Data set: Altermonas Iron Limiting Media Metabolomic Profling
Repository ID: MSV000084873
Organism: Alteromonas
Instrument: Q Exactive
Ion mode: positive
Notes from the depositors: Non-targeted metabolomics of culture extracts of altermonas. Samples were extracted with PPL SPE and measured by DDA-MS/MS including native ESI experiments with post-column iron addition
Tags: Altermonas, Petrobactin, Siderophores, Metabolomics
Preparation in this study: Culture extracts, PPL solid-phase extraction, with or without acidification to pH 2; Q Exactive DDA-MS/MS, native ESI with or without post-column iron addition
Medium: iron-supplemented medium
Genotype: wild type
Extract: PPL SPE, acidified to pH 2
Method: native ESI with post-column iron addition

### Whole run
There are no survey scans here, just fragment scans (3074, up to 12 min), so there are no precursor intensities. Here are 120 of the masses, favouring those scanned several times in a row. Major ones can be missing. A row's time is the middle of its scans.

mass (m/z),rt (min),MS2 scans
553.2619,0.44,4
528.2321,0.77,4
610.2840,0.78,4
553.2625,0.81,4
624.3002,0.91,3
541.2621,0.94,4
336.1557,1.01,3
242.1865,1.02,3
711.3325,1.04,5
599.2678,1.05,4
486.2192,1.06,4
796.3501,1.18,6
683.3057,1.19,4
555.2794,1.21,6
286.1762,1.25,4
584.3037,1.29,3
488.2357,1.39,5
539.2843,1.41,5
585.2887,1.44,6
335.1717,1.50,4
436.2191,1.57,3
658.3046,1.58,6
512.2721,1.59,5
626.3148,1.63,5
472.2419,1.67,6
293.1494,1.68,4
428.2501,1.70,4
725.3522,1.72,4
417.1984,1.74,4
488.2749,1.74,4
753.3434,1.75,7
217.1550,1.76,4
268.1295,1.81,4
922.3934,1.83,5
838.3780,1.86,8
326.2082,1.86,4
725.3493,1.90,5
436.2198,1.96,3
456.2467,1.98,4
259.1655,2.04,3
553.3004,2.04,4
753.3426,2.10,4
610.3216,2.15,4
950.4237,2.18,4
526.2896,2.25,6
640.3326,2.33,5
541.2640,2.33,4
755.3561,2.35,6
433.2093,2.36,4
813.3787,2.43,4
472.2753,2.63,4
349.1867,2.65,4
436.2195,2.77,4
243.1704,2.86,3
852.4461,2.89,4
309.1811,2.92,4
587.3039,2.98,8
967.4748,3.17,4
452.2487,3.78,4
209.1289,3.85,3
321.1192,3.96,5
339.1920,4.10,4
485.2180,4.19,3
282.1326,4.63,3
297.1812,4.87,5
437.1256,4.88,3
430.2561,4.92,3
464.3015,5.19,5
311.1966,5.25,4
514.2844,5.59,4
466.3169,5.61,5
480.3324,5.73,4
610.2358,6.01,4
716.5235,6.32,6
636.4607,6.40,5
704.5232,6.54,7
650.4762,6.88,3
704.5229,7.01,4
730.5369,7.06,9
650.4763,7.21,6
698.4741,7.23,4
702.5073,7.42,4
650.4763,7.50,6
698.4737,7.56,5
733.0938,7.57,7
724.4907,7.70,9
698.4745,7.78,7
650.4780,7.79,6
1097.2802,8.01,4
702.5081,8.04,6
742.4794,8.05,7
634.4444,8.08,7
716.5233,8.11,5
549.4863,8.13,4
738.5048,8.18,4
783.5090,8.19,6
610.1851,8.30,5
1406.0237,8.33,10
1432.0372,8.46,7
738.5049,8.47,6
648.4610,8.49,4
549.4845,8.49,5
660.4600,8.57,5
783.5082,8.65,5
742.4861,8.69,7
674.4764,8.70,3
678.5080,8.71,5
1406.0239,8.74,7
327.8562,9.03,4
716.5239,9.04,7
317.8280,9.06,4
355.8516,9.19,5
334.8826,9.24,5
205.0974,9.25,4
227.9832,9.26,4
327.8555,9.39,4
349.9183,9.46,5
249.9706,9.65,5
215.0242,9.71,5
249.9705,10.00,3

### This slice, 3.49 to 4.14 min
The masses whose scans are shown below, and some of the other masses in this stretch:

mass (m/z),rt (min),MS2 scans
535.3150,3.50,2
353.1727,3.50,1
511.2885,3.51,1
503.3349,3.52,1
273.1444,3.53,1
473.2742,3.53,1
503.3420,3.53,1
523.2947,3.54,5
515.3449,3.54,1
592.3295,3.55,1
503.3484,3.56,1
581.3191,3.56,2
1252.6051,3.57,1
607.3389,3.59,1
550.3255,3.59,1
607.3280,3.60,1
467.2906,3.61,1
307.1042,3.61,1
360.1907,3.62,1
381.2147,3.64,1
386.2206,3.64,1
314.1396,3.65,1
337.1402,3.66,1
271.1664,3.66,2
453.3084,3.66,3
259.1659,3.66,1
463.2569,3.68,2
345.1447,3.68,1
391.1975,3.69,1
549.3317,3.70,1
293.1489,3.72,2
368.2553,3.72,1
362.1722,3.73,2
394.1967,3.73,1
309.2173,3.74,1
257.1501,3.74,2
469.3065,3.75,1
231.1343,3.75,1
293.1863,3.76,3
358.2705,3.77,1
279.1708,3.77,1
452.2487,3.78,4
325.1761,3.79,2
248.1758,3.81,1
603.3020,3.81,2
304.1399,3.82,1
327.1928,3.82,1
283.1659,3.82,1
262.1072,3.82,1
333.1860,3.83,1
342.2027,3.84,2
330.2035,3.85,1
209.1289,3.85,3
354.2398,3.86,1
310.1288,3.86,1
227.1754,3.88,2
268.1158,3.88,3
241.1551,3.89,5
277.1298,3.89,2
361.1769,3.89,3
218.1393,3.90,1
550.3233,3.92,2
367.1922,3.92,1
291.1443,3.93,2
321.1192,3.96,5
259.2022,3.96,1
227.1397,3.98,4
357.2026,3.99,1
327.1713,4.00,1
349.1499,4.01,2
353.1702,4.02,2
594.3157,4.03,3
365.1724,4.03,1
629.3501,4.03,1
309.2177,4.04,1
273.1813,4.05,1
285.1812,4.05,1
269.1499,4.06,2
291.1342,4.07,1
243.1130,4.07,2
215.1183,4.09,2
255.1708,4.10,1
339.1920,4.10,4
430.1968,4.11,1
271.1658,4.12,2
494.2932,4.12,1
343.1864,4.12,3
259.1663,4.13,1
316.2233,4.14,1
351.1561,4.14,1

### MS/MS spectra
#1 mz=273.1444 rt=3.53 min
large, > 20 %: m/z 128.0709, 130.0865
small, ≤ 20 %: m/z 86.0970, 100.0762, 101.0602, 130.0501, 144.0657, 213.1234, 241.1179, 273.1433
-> Likely formula C12H20N2O5 ([M+H]+, ion C12H21N2O5+).
Fragment ions:
  273.1433 C12H21N2O5+ precursor
  241.1179 C11H17N2O4+ loss of CH4O
  213.1234 C10H17N2O3+ loss of C2H4O2
  144.0657 C6H10NO3+ loss of C6H11NO2
  130.0865 C6H12NO2+ loss of C6H9NO3
  130.0501 C5H8NO3+ loss of C7H13NO2
  128.0709 C6H10NO2+ loss of C6H11NO3
  101.0602 C5H9O2+ loss of C7H12N2O3
  100.0762 C5H10NO+ loss of C7H11NO4
  86.0970 C5H12N+ loss of C7H9NO5

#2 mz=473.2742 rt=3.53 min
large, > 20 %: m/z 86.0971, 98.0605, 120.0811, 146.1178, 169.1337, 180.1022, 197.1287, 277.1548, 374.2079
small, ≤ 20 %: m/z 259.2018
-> Likely formula C25H36N4O5 ([M+H]+, ion C25H37N4O5+).
Fragment ions:
  374.2079 C20H28N3O4+ loss of C5H9NO
  277.1548 C15H21N2O3+ loss of C10H16N2O2
  259.2018 C13H27N2O3+
  197.1287 C10H17N2O2+
  180.1022 C10H14NO2+
  169.1337 C9H17N2O+
  146.1178 C7H16NO2+
  120.0811 C8H10N+
  98.0605 C5H8NO+
  86.0971 C5H12N+

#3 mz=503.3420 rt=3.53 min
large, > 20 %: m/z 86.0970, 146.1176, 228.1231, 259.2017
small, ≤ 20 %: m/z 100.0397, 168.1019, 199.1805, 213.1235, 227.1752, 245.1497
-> Fragments with one fitting formula: 146.1176 C7H16NO2+, 100.0397 C4H6NO2+, 86.0970 C5H12N+. Often a marker: 86.0970 (leucine or isoleucine immonium); isomers are possible.

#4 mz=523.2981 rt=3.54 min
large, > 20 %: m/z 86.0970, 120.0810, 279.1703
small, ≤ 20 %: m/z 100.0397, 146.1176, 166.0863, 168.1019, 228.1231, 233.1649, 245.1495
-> Fragments with one fitting formula: 120.0810 C8H10N+, 86.0970 C5H12N+. Often a marker: 120.0810 (phenylalanine immonium), 86.0970 (leucine or isoleucine immonium); isomers are possible. Candidate ion formulas, none certain: C22H43N4O10+ 0.25.

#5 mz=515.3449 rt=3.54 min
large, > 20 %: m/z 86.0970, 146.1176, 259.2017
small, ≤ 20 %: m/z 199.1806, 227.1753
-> Fragments with one fitting formula: 146.1176 C7H16NO2+, 86.0970 C5H12N+. Often a marker: 86.0970 (leucine or isoleucine immonium); isomers are possible.

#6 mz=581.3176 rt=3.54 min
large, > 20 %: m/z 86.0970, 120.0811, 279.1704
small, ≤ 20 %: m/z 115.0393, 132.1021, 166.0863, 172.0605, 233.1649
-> Fragments with one fitting formula: 132.1021 C6H14NO2+, 120.0811 C8H10N+, 86.0970 C5H12N+. Often a marker: 120.0811 (phenylalanine immonium), 86.0970 (leucine or isoleucine immonium); isomers are possible.

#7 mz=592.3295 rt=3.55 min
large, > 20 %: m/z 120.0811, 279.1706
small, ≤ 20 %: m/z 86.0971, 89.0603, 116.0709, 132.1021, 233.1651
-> Fragments with one fitting formula: 120.0811 C8H10N+, 86.0971 C5H12N+. Often a marker: 120.0811 (phenylalanine immonium); isomers are possible.

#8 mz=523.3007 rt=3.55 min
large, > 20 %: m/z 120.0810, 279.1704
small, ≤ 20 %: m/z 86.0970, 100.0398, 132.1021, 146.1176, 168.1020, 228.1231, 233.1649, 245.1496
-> Fragments with one fitting formula: 120.0810 C8H10N+, 86.0970 C5H12N+. Often a marker: 120.0810 (phenylalanine immonium); isomers are possible. Candidate ion formulas, none certain: C27H43N2O8+ 0.25.

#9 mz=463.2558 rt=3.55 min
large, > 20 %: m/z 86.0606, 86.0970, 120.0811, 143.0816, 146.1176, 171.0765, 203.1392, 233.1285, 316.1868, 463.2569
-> Likely formula C23H34N4O6 ([M+H]+, ion C23H35N4O6+).
Fragment ions:
  463.2569 C23H35N4O6+ precursor
  316.1868 C14H26N3O5+ loss of C9H9NO
  233.1285 C13H17N2O2+
  203.1392 C9H19N2O3+
  171.0765 C7H11N2O3+
  146.1176 C7H16NO2+
  143.0816 C6H11N2O2+
  120.0811 C8H10N+
  86.0970 C5H12N+
  86.0606 C4H8NO+

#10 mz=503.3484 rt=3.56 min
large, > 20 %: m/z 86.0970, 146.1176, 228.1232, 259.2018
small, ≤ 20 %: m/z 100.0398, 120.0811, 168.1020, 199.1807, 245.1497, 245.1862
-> Tentative composition C29H47N2O5+.
Fragment ions:
  259.2018 C13H27N2O3+
  245.1862 C12H25N2O3+
  245.1497 C11H21N2O4+
  228.1232 C11H18NO4+
  199.1807 C11H23N2O+
  168.1020 C9H14NO2+
  146.1176 C7H16NO2+
  120.0811 C8H10N+
  100.0398 C4H6NO2+
  86.0970 C5H12N+

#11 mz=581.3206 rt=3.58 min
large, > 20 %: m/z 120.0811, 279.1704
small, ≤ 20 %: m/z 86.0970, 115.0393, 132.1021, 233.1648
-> Fragments with one fitting formula: 132.1021 C6H14NO2+, 120.0811 C8H10N+, 86.0970 C5H12N+. Often a marker: 120.0811 (phenylalanine immonium); isomers are possible.

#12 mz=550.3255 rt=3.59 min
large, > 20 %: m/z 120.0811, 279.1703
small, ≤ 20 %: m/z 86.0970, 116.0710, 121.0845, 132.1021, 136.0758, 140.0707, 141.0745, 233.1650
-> Fragments with one fitting formula: 140.0707 C7H10NO2+, 120.0811 C8H10N+, 86.0970 C5H12N+. Often a marker: 120.0811 (phenylalanine immonium); isomers are possible.

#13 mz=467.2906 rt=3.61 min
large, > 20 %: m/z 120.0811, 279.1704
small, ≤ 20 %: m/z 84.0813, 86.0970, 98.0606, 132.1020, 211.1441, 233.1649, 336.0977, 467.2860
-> Tentative composition C28H39N2O4+. Likely class: Carboxylic acids and derivatives.
Fragment ions:
  467.2860 C28H39N2O4+ precursor
  279.1704 C15H23N2O3+ loss of C13H16O
  132.1020 C6H14NO2+
  120.0811 C8H10N+
  86.0970 C5H12N+

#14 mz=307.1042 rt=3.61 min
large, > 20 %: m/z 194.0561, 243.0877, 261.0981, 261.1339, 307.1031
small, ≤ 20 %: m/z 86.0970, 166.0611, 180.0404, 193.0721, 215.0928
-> Likely formula C13H14N4O5 ([M+H]+, ion C13H15N4O5+).
Fragment ions:
  307.1031 C13H15N4O5+ precursor
  261.0981 C12H13N4O3+ loss of CH2O2
  243.0877 C12H11N4O2+ loss of CH2O2 + H2O
  215.0928 C11H11N4O+ loss of C2H4O4
  194.0561 C8H8N3O3+ loss of C5H7NO2
  193.0721 C8H9N4O2+ loss of C5H6O3
  180.0404 C7H6N3O3+ loss of C6H9NO2
  166.0611 C7H8N3O2+ loss of C6H7NO3

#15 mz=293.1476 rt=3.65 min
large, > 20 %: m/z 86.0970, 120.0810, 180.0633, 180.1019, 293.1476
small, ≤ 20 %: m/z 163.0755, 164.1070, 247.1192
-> Likely formula C13H22N2O4 ([M+Na]+, ion C13H22N2NaO4+). Likely class: Carboxylic acids and derivatives. Another ion of the same compound would help confirm this.
Fragment ions:
  293.1476 C13H22N2NaO4+ precursor
  180.1019 C10H14NO2+ loss of C3H8NNaO2
  180.0633 C7H11NNaO3+ loss of C6H11NO
  120.0810 C8H10N+ loss of C5H12NNaO4
  86.0970 C5H12N+

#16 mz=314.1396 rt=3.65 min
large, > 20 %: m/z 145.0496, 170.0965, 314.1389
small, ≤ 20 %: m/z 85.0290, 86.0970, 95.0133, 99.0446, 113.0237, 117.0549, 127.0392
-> Formula only (level 4): C18H19NO4, [M+H]+.
Fragment ions:
  314.1389 C18H20NO4+ precursor
  170.0965 C12H12N+ loss of C6H8O4
  145.0496 C6H9O4+ loss of C12H11N
  127.0392 C6H7O3+ loss of C12H13NO
  117.0549 C5H9O3+ loss of C13H11NO
  113.0237 C5H5O3+
  99.0446 C5H7O2+
  95.0133 C5H3O2+
  85.0290 C4H5O2+

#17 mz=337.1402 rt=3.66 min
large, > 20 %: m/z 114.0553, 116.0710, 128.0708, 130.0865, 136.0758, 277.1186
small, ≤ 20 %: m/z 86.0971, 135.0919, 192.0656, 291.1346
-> Likely formula C16H20N2O6 ([M+H]+, ion C16H21N2O6+).
Fragment ions:
  291.1346 C15H19N2O4+ loss of CH2O2
  277.1186 C14H17N2O4+ loss of C2H4O2
  192.0656 C10H10NO3+ loss of C6H11NO3
  136.0758 C8H10NO+
  135.0919 C8H11N2+
  130.0865 C6H12NO2+
  128.0708 C6H10NO2+
  116.0710 C5H10NO2+
  114.0553 C5H8NO2+
  86.0971 C5H12N+

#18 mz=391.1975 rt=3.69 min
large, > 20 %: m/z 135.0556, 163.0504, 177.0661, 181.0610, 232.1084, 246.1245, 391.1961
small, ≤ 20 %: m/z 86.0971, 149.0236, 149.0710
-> Likely formula C19H26N4O5 ([M+H]+, ion C19H27N4O5+). This scan alone may not settle the call.
Fragment ions:
  391.1961 C19H27N4O5+ precursor
  246.1245 C13H16N3O2+ loss of C6H11NO3
  232.1084 C12H14N3O2+ loss of C7H13NO3
  181.0610 C8H9N2O3+
  177.0661 C9H9N2O2+
  163.0504 C8H7N2O2+
  149.0710 C8H9N2O+
  149.0236 C8H5O3+
  135.0556 C7H7N2O+
  86.0971 C5H12N+

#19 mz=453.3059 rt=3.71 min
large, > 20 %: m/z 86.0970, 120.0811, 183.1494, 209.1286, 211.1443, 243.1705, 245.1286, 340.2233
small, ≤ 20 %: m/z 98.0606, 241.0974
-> Likely formula C23H40N4O5 ([M+H]+, ion C23H41N4O5+). Likely class: Polypeptides.
Possible structures for C23H40N4O5 [M+H]+ (probability):
  CCC(C)C(N)C(=O)N1CCCC1C(=O)N1CCCC1C(=O)NC(CC(C)C)C(=O)OC (in silico): 0.06
  COC(=O)C(CC(C)C)NC(=O)C1CCCN1C(=O)C1CCCN1C(=O)C(N)CC(C)C (in silico): 0.04
  other: 0.90
Fragment ions:
  340.2233 C17H30N3O4+ loss of C6H11NO
  245.1286 C14H17N2O2+
  243.1705 C12H23N2O3+
  241.0974 C14H13N2O2+
  211.1443 C11H19N2O2+
  209.1286 C11H17N2O2+
  183.1494 C10H19N2O+
  120.0811 C8H10N+
  98.0606 C5H8NO+
  86.0970 C5H12N+

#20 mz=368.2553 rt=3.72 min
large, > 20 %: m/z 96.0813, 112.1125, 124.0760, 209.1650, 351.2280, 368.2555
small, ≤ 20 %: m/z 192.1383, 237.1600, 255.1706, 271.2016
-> Tentative composition C19H34N3O4+.
Fragment ions:
  368.2555 C19H34N3O4+ precursor
  351.2280 C19H31N2O4+ loss of NH3
  271.2016 C14H27N2O3+ loss of C5H7NO
  255.1706 C13H23N2O3+ loss of C6H11NO
  237.1600 C13H21N2O2+ loss of C6H13NO2
  209.1650 C12H21N2O+ loss of C7H13NO3
  192.1383 C12H18NO+ loss of C7H16N2O3
  124.0760 C7H10NO+
  112.1125 C7H14N+
  96.0813 C6H10N+

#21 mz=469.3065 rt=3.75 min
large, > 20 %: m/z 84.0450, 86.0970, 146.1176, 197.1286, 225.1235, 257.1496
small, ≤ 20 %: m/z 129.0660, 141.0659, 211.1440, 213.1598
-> Candidate ion formulas, none certain: C28H41N2O4+ 0.73. Top candidate: [M+H]+ of C28H40N2O4. Assuming C28H41N2O4+: fragment formulas: 257.1496 C12H21N2O4+, 225.1235 C11H17N2O3+, 213.1598 C11H21N2O2+, 211.1440 C11H19N2O2+, 197.1286 C10H17N2O2+, 146.1176 C7H16NO2+, 141.0659 C6H9N2O2+, 129.0660 C5H9N2O2+, 86.0970 C5H12N+, 84.0450 C4H6NO+.

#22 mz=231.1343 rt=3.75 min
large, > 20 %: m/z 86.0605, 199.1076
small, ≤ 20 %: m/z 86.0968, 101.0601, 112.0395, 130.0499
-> Likely formula C10H18N2O4 ([M+H]+, ion C10H19N2O4+).
Fragment ions:
  199.1076 C9H15N2O3+ loss of CH4O
  130.0499 C5H8NO3+ loss of C5H11NO
  112.0395 C5H6NO2+ loss of C5H13NO2
  101.0601 C5H9O2+ loss of C5H10N2O2
  86.0968 C5H12N+ loss of C5H7NO4
  86.0605 C4H8NO+ loss of C6H11NO3

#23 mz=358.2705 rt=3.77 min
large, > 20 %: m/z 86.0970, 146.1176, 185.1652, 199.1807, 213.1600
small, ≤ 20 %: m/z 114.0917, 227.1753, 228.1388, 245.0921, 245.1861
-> Level 3: related to the [M+H]+ ion of H-Leu-Ile-OH, CCC(C)C(NC(=O)C(N)CC(C)C)C(=O)O, with +C6H11NO (+113.0841 Da). Ion C18H36N3O4+, neutral C18H35N3O4. The scaffold is a hypothesis.
Fragment ions:
  245.1861 C12H25N2O3+ loss of C6H11NO
  199.1807 C11H23N2O+ loss of C7H13NO3
  185.1652 C10H21N2O+ loss of C8H15NO3
  146.1176 C7H16NO2+
  86.0970 C5H12N+

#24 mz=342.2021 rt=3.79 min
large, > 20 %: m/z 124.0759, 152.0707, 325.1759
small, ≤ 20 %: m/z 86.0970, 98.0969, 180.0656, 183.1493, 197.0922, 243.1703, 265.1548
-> The ion is C16H28N3O5+.
Fragment ions:
  325.1759 C16H25N2O5+ loss of NH3
  265.1548 C14H21N2O3+ loss of C2H7NO2
  243.1703 C12H23N2O3+ loss of C4H5NO2
  197.0922 C9H13N2O3+ loss of C7H15NO2
  183.1493 C10H19N2O+ loss of C6H9NO4
  180.0656 C9H10NO3+ loss of C7H18N2O2
  152.0707 C8H10NO2+ loss of C8H18N2O3
  124.0759 C7H10NO+
  98.0969 C6H12N+
  86.0970 C5H12N+

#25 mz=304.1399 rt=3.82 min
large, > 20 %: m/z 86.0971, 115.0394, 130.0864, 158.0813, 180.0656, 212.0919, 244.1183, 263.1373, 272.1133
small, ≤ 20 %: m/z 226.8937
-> Likely formula C13H21NO7 ([M+H]+, ion C13H22NO7+). Likely class: Carboxylic acids and derivatives.
Fragment ions:
  272.1133 C12H18NO6+ loss of CH4O
  244.1183 C11H18NO5+ loss of C2H4O2
  212.0919 C10H14NO4+ loss of C3H8O3
  158.0813 C7H12NO3+ loss of C6H10O4
  130.0864 C6H12NO2+ loss of C7H10O5
  115.0394 C5H7O3+ loss of C8H15NO4
  86.0971 C5H12N+

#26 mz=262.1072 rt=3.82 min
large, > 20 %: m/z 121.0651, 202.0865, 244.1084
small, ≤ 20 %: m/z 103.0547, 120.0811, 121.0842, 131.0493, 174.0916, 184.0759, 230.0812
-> The ion is C14H16NO4+.
Fragment ions:
  230.0812 C13H12NO3+ loss of CH4O
  202.0865 C12H12NO2+ loss of C2H4O2
  184.0759 C12H10NO+ loss of C2H6O3
  174.0916 C11H12NO+ loss of C3H4O3
  131.0493 C9H7O+ loss of C5H9NO3
  121.0651 C8H9O+ loss of C6H7NO3
  120.0811 C8H10N+ loss of C6H6O4
  103.0547 C8H7+ loss of C6H9NO4

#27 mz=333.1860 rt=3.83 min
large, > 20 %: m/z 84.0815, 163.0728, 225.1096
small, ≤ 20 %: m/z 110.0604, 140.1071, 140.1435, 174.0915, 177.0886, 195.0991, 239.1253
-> Fragments with one fitting formula: 140.1435 C9H18N+, 140.1071 C8H14NO+, 110.0604 C6H8NO+, 84.0815 C5H10N+. Often a marker: 84.0815 (lysine or pipecolate immonium); isomers are possible.

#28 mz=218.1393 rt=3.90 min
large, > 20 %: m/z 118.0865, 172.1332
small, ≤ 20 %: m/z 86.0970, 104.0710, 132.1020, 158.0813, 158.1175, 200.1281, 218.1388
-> The ion is C10H20NO4+.
Fragment ions:
  218.1388 C10H20NO4+ precursor
  172.1332 C9H18NO2+ loss of CH2O2
  118.0865 C5H12NO2+ loss of C5H8O2
  104.0710 C4H10NO2+ loss of C6H10O2
  86.0970 C5H12N+ loss of C5H8O4

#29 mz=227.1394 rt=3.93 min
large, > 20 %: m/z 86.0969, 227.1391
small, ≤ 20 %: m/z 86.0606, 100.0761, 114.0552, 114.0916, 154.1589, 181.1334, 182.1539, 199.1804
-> The ion is C11H19N2O3+.
Fragment ions:
  227.1391 C11H19N2O3+ precursor
  181.1334 C10H17N2O+ loss of CH2O2
  114.0916 C6H12NO+ loss of C5H7NO2
  114.0552 C5H8NO2+ loss of C6H11NO
  100.0761 C5H10NO+ loss of C6H9NO2
  86.0969 C5H12N+ loss of C6H7NO3
  86.0606 C4H8NO+ loss of C7H11NO2

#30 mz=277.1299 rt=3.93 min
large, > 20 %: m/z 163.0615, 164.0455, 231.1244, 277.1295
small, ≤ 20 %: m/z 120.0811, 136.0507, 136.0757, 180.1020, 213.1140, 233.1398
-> The ion is C13H17N4O3+.
Fragment ions:
  277.1295 C13H17N4O3+ precursor
  233.1398 C12H17N4O+ loss of CO2
  231.1244 C12H15N4O+ loss of CH2O2
  213.1140 C12H13N4+ loss of CH2O2 + H2O
  180.1020 C10H14NO2+ loss of C3H3N3O
  164.0455 C7H6N3O2+ loss of C6H11NO
  163.0615 C7H7N4O+ loss of C6H10O2
  136.0757 C8H10NO+ loss of C5H7N3O2
  136.0507 C6H6N3O+ loss of C7H11NO2

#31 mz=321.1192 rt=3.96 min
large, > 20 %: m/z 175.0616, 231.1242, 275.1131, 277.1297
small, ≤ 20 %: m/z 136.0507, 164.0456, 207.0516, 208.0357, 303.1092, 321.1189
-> Likely formula C14H16N4O5 ([M+H]+, ion C14H17N4O5+). Likely class: Carboxylic acids and derivatives.
Fragment ions:
  321.1189 C14H17N4O5+ precursor
  303.1092 C14H15N4O4+ loss of H2O
  277.1297 C13H17N4O3+ loss of CO2
  275.1131 C13H15N4O3+ loss of CH2O2
  231.1242 C12H15N4O+ loss of C2H2O4
  208.0357 C8H6N3O4+ loss of C6H11NO
  207.0516 C8H7N4O3+ loss of C6H10O2
  175.0616 C8H7N4O+ loss of C6H10O4
  164.0456 C7H6N3O2+ loss of C7H11NO3
  136.0507 C6H6N3O+ loss of C8H11NO4

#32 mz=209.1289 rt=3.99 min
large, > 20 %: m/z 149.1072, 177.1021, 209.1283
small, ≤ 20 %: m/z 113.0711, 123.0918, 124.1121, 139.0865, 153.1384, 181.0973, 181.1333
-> Tentative composition C11H17N2O2+.
Fragment ions:
  209.1283 C11H17N2O2+ precursor
  181.1333 C10H17N2O+ loss of CO
  177.1021 C10H13N2O+ loss of CH4O
  153.1384 C9H17N2+ loss of C2O2
  149.1072 C9H13N2+ loss of C2H4O2
  123.0918 C7H11N2+ loss of C4H6O2

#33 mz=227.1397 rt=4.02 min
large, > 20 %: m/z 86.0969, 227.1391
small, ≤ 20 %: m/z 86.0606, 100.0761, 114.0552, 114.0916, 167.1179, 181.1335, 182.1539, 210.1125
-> The ion is C11H19N2O3+.
Fragment ions:
  227.1391 C11H19N2O3+ precursor
  210.1125 C11H16NO3+ loss of NH3
  181.1335 C10H17N2O+ loss of CH2O2
  167.1179 C9H15N2O+ loss of C2H4O2
  114.0916 C6H12NO+ loss of C5H7NO2
  114.0552 C5H8NO2+ loss of C6H11NO
  100.0761 C5H10NO+ loss of C6H9NO2
  86.0969 C5H12N+ loss of C6H7NO3
  86.0606 C4H8NO+ loss of C7H11NO2

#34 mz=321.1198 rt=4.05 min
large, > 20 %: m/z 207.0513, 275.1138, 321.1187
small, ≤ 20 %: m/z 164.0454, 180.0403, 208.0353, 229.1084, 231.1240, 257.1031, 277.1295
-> Likely formula C14H16N4O5 ([M+H]+, ion C14H17N4O5+).
Fragment ions:
  321.1187 C14H17N4O5+ precursor
  277.1295 C13H17N4O3+ loss of CO2
  275.1138 C13H15N4O3+ loss of CH2O2
  257.1031 C13H13N4O2+ loss of CH2O2 + H2O
  231.1240 C12H15N4O+ loss of C2H2O4
  208.0353 C8H6N3O4+ loss of C6H11NO
  207.0513 C8H7N4O3+ loss of C6H10O2
  180.0403 C7H6N3O3+ loss of C7H11NO2
  164.0454 C7H6N3O2+ loss of C7H11NO3

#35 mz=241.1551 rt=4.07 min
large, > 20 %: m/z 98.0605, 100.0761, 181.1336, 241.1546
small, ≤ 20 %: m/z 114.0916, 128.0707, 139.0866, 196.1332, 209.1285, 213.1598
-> Likely formula C12H20N2O3 ([M+H]+, ion C12H21N2O3+). Likely class: Carboxylic acids and derivatives.
Possible structures for C12H20N2O3 [M+H]+ (probability):
  Gallaecimonamide B, COC12CCCN1C(=O)C(CC(C)C)NC2=O: 0.21
  Methylcordysinin A, COC1CCC2C(=O)NC(CC(C)C)C(=O)N12: 0.13
  other: 0.66
Fragment ions:
  241.1546 C12H21N2O3+ precursor
  213.1598 C11H21N2O2+ loss of CO
  209.1285 C11H17N2O2+ loss of CH4O
  196.1332 C11H18NO2+ loss of CH3NO
  181.1336 C10H17N2O+ loss of C2H4O2
  139.0866 C7H11N2O+ loss of C5H10O2
  128.0707 C6H10NO2+ loss of C6H11NO
  114.0916 C6H12NO+ loss of C6H9NO2
  100.0761 C5H10NO+ loss of C7H11NO2
  98.0605 C5H8NO+ loss of C7H13NO2

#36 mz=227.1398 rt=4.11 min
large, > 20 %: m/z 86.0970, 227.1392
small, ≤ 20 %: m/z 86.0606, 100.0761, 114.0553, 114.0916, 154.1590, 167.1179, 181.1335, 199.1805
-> Likely formula C11H18N2O3 ([M+H]+, ion C11H19N2O3+).
Possible structures for C11H18N2O3 [M+H]+ (probability):
  cyclo(L-Leu-L-4-Hyp), CC(C)CC1NC(=O)C2CC(O)CN2C1=O: 0.15
  CC(C)CC1NC(=O)C2C(O)CCN2C1=O: 0.11
  CCC(C)C1NC(=O)C2CC(O)CN2C1=O: 0.06
  CCC(C)C1NC(=O)C2C(O)CCN2C1=O: 0.04
  CC(C)CC1N=C(O)C2CCC(O)N2C1=O: 0.03
  other: 0.61
Fragment ions:
  227.1392 C11H19N2O3+ precursor
  181.1335 C10H17N2O+ loss of CH2O2
  167.1179 C9H15N2O+ loss of C2H4O2
  114.0916 C6H12NO+ loss of C5H7NO2
  114.0553 C5H8NO2+ loss of C6H11NO
  100.0761 C5H10NO+ loss of C6H9NO2
  86.0970 C5H12N+ loss of C6H7NO3
  86.0606 C4H8NO+ loss of C7H11NO2

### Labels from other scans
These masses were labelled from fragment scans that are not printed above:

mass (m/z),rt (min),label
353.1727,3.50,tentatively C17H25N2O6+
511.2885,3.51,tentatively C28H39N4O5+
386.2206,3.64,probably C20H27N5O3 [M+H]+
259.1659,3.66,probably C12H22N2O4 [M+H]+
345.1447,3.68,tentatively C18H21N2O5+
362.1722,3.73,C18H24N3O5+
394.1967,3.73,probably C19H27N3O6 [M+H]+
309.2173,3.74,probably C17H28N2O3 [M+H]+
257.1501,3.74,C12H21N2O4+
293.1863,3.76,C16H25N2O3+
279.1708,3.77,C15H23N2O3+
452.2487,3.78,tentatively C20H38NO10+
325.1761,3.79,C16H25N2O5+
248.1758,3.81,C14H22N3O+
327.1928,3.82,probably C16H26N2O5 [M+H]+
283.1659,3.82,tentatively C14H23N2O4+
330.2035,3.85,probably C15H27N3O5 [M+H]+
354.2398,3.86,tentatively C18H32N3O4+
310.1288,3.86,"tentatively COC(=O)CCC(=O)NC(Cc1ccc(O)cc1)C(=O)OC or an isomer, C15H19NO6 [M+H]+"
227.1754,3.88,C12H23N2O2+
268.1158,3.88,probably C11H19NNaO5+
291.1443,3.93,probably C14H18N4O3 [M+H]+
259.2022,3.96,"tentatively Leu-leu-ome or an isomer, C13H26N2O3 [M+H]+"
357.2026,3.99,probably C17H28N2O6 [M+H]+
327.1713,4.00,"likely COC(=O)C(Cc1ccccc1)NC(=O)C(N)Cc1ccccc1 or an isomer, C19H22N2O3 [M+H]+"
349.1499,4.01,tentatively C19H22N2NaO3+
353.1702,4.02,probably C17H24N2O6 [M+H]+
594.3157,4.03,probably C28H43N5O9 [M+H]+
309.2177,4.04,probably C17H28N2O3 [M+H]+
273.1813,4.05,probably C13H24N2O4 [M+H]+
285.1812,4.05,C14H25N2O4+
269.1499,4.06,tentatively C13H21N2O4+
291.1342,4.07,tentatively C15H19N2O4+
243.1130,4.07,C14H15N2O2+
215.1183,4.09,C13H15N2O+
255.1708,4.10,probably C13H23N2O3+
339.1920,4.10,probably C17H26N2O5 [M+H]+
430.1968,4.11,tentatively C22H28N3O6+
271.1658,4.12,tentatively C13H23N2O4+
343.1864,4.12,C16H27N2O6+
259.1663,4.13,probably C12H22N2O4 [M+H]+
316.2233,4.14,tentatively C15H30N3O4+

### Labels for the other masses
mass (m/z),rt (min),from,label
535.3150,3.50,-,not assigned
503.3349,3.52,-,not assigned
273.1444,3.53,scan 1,probably C12H20N2O5 [M+H]+
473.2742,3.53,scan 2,probably C25H36N4O5 [M+H]+
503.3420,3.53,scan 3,not assigned
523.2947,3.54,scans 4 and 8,not assigned
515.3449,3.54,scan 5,not assigned
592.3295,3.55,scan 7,not assigned
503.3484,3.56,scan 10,tentatively C29H47N2O5+
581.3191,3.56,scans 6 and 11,not assigned
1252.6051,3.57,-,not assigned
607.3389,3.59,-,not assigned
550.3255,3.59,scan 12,not assigned
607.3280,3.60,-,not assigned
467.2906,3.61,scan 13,tentatively C28H39N2O4+
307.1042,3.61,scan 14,probably C13H14N4O5 [M+H]+
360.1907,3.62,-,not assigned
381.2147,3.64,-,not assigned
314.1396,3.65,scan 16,probably C18H19NO4 [M+H]+
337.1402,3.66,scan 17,probably C16H20N2O6 [M+H]+
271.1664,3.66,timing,probably [M+H]+ of the molecule that gives 293.1489 (C13H22N2O4)
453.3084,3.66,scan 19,probably C23H40N4O5 [M+H]+
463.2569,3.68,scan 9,probably C23H34N4O6 [M+H]+
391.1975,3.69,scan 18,probably C19H26N4O5 [M+H]+
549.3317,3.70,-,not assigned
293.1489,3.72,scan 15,probably C13H22N2O4 [M+Na]+
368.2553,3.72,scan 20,tentatively C19H34N3O4+
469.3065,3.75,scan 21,not assigned
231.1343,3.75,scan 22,probably C10H18N2O4 [M+H]+
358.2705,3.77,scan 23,probably C18H35N3O4 [M+H]+
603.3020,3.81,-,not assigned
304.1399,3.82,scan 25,probably C13H21NO7 [M+H]+
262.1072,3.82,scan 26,C14H16NO4+
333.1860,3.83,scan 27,not assigned
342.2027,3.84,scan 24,C16H28N3O5+
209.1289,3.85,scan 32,tentatively C11H17N2O2+
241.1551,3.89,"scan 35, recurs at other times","probably C12H20N2O3 [M+H]+ (perhaps background, or a peak's tail)"
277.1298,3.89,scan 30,C13H17N4O3+
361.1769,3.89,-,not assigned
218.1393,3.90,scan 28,C10H20NO4+
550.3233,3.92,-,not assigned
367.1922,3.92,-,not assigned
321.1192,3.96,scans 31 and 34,probably C14H16N4O5 [M+H]+
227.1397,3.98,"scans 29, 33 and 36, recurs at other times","probably C11H18N2O3 [M+H]+ (perhaps background, or a peak's tail)"
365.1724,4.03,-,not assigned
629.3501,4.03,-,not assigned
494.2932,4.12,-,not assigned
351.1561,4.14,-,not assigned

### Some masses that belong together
- At 3.72 min, 2 masses probably come from one molecule, C13H22N2O4: 293.1489 [M+Na]+ and 271.1664 [M+H]+.